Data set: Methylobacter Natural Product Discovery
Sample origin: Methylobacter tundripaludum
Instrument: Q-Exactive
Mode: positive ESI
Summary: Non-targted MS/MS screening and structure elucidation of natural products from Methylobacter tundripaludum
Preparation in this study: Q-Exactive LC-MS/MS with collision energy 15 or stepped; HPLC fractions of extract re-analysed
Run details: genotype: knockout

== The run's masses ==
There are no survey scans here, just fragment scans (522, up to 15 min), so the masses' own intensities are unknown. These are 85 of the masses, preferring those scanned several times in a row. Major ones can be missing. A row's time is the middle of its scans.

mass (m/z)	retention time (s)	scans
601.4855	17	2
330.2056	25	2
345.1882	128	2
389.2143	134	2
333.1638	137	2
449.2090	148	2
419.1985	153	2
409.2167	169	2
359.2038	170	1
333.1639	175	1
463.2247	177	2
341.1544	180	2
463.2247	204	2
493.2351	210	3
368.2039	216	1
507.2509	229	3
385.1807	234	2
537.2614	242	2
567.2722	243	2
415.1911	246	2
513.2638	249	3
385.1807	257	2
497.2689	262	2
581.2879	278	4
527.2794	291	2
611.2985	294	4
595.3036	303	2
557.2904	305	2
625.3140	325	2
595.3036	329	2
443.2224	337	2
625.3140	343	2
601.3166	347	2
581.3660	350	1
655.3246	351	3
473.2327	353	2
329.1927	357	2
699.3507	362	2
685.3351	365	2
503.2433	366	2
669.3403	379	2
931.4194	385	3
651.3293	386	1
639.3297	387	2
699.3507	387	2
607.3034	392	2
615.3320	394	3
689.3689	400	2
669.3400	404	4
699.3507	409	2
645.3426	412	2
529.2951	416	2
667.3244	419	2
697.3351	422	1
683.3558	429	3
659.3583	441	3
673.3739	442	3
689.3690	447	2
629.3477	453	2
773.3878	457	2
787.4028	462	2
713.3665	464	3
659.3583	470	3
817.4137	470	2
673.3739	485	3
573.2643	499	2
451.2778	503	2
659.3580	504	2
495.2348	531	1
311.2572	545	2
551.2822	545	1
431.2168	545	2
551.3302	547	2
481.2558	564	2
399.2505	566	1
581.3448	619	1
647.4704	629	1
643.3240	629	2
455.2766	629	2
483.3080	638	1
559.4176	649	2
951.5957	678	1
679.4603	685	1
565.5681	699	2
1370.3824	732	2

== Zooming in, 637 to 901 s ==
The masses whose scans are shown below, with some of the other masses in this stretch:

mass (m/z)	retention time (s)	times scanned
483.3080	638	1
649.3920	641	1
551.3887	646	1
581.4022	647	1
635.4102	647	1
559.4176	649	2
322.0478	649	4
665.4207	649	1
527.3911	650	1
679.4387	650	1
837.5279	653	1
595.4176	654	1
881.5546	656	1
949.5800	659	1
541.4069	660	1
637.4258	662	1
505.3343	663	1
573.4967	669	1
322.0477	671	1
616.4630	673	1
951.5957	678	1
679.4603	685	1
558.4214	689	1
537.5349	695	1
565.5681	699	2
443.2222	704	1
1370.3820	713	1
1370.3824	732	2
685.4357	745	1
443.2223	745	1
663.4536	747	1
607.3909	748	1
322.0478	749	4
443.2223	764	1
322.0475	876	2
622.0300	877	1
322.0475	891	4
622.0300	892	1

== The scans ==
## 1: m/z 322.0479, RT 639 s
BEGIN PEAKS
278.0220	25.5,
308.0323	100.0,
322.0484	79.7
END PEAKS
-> Unknown.

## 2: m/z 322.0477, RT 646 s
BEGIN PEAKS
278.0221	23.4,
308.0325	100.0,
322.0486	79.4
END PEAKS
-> Candidate ion formulas, none certain: C14H13NO6P+ 0.10; C15H13ClNO5+ 0.08.

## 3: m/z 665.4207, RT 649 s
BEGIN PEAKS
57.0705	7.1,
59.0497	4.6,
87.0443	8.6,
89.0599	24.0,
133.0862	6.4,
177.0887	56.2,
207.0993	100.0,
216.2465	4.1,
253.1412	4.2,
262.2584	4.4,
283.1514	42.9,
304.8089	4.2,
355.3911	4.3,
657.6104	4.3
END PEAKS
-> Fragments with one fitting formula: 133.0862 C6H13O3+, 89.0599 C4H9O2+, 87.0443 C4H7O2+, 57.0705 C4H9+. Possible markers: 89.0599 (polyethylene glycol unit).

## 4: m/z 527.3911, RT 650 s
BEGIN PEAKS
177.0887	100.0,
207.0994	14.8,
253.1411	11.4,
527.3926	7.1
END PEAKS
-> Candidate ion formulas, none certain: C28H56NaO7+ 0.15.

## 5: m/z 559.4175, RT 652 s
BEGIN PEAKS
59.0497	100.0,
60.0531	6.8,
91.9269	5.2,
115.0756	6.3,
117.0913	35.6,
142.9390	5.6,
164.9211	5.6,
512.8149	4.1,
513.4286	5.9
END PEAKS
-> Fragments with one fitting formula: 117.0913 C6H13O2+, 115.0756 C6H11O2+, 59.0497 C3H7O+. Candidate ion formulas, none certain: C35H59O3S+ 0.17.

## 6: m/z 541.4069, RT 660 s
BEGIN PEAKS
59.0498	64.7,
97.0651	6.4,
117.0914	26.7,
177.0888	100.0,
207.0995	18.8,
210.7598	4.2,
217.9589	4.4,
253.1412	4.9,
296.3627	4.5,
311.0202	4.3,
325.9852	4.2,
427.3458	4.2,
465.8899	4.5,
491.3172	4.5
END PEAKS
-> Fragments with one fitting formula: 117.0914 C6H13O2+, 97.0651 C6H9O+, 59.0498 C3H7O+.

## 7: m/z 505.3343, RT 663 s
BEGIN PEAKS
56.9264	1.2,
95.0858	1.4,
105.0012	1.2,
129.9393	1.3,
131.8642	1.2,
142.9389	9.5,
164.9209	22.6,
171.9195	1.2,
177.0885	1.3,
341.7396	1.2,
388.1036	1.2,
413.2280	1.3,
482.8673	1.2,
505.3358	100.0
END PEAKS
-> Tentative composition C24H50NaO9+. Another ion of the same compound would help confirm this.

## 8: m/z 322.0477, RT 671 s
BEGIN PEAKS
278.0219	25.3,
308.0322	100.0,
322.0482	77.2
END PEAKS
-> Candidate ion formulas, none certain: C14H13NO6P+ 0.13; C15H13ClNO5+ 0.09.

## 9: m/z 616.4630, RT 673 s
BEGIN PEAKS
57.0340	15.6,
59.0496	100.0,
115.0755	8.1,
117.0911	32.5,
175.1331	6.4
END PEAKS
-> [M+NH4]+ of C30H62O11; best candidate, uncertain: PPG (10), CC(O)COC(C)COC(C)COC(C)COC(C)COC(C)COC(C)COC(C)COC(C)COC(C)CO. Class: Organooxygen compounds.
Chance of each structure for C30H62O11 [M+NH4]+:
0.70 PPG (10), CC(O)COC(C)COC(C)COC(C)COC(C)COC(C)COC(C)COC(C)COC(C)COC(C)CO
0.06 CC(O)COC(C)COC(C)COC(C)COC(C)COCC(C)OCC(C)OCC(C)OCC(C)OCC(C)O
0.24 something else
Annotated peaks:
57.0340 C3H5O+
59.0496 C3H7O+
115.0755 C6H11O2+
117.0911 C6H13O2+
175.1331 C9H19O3+

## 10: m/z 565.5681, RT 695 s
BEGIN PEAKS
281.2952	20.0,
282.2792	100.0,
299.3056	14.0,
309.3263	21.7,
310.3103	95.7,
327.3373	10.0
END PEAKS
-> Likely N-[2-(hexadecanoylamino)ethyl]octadecanamide, CCCCCCCCCCCCCCCCCC(=O)NCCNC(=O)CCCCCCCCCCCCCCC or a close isomer (C36H72N2O2, [M+H]+).
Annotated peaks:
281.2952 C18H37N2+
282.2792 C18H36NO+
299.3056 C18H39N2O+
309.3263 C20H41N2+
310.3103 C20H40NO+
327.3373 C20H43N2O+

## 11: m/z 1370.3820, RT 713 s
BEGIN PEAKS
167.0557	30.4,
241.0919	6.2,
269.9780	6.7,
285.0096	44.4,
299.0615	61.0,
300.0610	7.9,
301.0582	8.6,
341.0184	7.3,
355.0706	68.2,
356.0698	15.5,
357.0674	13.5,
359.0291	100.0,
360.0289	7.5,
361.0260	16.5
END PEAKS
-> Likely siloxane background ion.

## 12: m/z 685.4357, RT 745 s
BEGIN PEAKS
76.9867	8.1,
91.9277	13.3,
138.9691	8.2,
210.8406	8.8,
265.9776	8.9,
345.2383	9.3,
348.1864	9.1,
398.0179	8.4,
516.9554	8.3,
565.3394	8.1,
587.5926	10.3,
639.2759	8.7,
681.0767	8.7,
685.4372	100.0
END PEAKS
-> Ion formula C42H63NaO4P+; adduct and structure open. Another ion of the same compound would help confirm this.

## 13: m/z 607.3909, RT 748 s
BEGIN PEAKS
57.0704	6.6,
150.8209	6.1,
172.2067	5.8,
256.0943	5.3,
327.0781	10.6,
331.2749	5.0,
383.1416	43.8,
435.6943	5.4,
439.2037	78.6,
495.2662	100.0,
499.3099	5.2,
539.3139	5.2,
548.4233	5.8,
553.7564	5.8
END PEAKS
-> C38H56O4P+; most likely C38H55O4P as [M+H]+. No structure assigned.
Chance of each structure for C38H55O4P [M+H]+:
0.16 CC(C)(C)c1ccc(OP(=O)(Oc2ccc(C(C)(C)C)cc2C(C)(C)C)Oc2ccc(C(C)(C)C)cc2C(C)(C)C)cc1 (in silico)
0.05 (2-tert-butylphenyl) bis(2,4-ditert-butylphenyl) phosphate, CC(C)(C)c1ccc(OP(=O)(Oc2ccccc2C(C)(C)C)Oc2ccc(C(C)(C)C)cc2C(C)(C)C)c(C(C)(C)C)c1
0.79 something else
Annotated peaks:
57.0704 C4H9+
327.0781 C18H16O4P+
383.1416 C22H24O4P+
439.2037 C26H32O4P+
495.2662 C30H40O4P+

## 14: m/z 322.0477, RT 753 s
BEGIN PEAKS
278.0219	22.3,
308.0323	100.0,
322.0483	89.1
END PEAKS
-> Candidate ion formulas, none certain: C14H13NO6P+ 0.11; C15H13ClNO5+ 0.09.

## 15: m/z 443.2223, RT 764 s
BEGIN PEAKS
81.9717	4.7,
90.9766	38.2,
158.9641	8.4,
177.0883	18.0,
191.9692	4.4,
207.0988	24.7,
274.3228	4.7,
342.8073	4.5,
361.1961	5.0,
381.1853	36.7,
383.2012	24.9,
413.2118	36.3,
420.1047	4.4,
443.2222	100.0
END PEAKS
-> C16H32N6NaO7+; most likely C16H32N6O7 as [M+Na]+. No structure assigned. This scan alone may not settle the call.
Chance of each structure for C16H32N6O7 [M+Na]+:
0.22 COCOCN(COC)c1nc(N(COC)COC)nc(N(COC)COC)n1
0.10 COCN(COC)c1nc(N(COC)COC)nc(N(COC)COCCO)n1 (in silico)
0.68 something else
Annotated peaks:
381.1853 C14H26N6NaO5+ (C2H6O2 lost)
383.2012 C14H28N6NaO5+ (C2H4O2 lost)
413.2118 C15H30N6NaO6+ (CH2O lost)
443.2222 precursor

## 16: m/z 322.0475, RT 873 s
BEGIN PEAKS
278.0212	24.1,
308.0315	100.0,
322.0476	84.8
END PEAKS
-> Candidate ion formulas, none certain: C14H13NO6P+ 0.21; C15H13ClNO5+ 0.10.

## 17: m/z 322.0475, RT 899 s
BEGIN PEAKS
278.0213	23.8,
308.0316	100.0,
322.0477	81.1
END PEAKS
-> Candidate ion formulas, none certain: C14H13NO6P+ 0.20; C15H13ClNO5+ 0.10.

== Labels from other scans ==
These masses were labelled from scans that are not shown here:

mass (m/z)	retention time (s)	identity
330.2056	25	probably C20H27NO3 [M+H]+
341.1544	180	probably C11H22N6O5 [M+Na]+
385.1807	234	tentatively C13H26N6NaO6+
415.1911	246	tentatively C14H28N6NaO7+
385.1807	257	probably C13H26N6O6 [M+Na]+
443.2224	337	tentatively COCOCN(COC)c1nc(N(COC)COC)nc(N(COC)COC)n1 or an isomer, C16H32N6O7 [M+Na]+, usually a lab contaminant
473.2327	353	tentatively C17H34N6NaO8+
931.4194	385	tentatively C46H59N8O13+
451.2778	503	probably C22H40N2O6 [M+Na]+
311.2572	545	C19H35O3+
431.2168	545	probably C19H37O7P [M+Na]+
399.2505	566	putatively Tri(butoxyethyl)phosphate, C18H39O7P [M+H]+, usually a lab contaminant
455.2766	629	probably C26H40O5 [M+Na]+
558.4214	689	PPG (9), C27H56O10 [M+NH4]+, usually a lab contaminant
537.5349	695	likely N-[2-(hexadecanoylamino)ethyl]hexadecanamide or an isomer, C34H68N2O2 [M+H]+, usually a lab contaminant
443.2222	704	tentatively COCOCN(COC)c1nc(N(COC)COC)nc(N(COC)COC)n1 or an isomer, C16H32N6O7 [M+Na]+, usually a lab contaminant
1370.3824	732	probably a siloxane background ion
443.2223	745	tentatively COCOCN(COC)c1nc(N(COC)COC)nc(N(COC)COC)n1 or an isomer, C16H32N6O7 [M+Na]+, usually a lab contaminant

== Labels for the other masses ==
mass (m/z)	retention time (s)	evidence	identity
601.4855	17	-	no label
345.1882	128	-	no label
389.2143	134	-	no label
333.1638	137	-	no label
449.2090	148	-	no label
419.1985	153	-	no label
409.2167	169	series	probably an ethoxylated polymer, one of a series 44.026 Da apart in neutral mass
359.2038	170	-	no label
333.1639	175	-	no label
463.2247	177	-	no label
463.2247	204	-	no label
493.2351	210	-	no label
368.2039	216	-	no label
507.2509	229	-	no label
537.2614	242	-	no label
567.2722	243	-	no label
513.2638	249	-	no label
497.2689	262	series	probably an ethoxylated polymer, one of a series 44.026 Da apart in neutral mass
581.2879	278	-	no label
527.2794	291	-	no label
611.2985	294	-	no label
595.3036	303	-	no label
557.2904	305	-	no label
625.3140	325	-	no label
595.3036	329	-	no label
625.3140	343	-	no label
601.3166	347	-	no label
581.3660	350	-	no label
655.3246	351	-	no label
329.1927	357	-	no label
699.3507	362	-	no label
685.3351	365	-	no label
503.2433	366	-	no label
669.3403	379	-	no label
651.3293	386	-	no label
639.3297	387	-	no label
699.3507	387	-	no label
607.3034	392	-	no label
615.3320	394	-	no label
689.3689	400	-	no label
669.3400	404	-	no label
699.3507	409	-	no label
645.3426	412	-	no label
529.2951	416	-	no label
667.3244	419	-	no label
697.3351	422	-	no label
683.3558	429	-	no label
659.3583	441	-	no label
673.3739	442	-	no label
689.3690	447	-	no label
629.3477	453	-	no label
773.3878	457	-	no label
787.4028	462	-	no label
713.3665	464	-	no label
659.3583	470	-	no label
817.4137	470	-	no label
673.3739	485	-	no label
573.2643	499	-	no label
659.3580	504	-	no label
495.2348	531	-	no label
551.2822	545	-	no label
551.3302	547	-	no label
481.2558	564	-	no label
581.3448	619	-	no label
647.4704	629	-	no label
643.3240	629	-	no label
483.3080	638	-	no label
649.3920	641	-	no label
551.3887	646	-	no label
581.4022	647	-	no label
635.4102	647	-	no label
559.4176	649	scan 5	no label
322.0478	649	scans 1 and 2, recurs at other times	no label (perhaps background, or a peak's tail)
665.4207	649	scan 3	no label
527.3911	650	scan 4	no label
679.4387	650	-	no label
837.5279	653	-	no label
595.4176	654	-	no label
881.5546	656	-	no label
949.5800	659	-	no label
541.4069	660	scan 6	no label
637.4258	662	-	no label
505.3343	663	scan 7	tentatively C24H50NaO9+
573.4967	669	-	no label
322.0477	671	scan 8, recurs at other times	no label (perhaps background, or a peak's tail)
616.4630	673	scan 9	tentatively PPG (10), C30H62O11 [M+NH4]+, usually a lab contaminant
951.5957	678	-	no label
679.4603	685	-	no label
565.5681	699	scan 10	likely N-[2-(hexadecanoylamino)ethyl]octadecanamide or an isomer, C36H72N2O2 [M+H]+, usually a lab contaminant
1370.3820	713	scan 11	probably a siloxane background ion
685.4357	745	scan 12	probably C42H63NaO4P+
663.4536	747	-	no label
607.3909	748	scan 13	probably C38H55O4P [M+H]+
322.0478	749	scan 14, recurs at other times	no label (perhaps background, or a peak's tail)
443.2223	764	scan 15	probably C16H32N6O7 [M+Na]+
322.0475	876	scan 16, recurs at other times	no label (perhaps background, or a peak's tail)
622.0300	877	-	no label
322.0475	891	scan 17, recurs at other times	no label (perhaps background, or a peak's tail)
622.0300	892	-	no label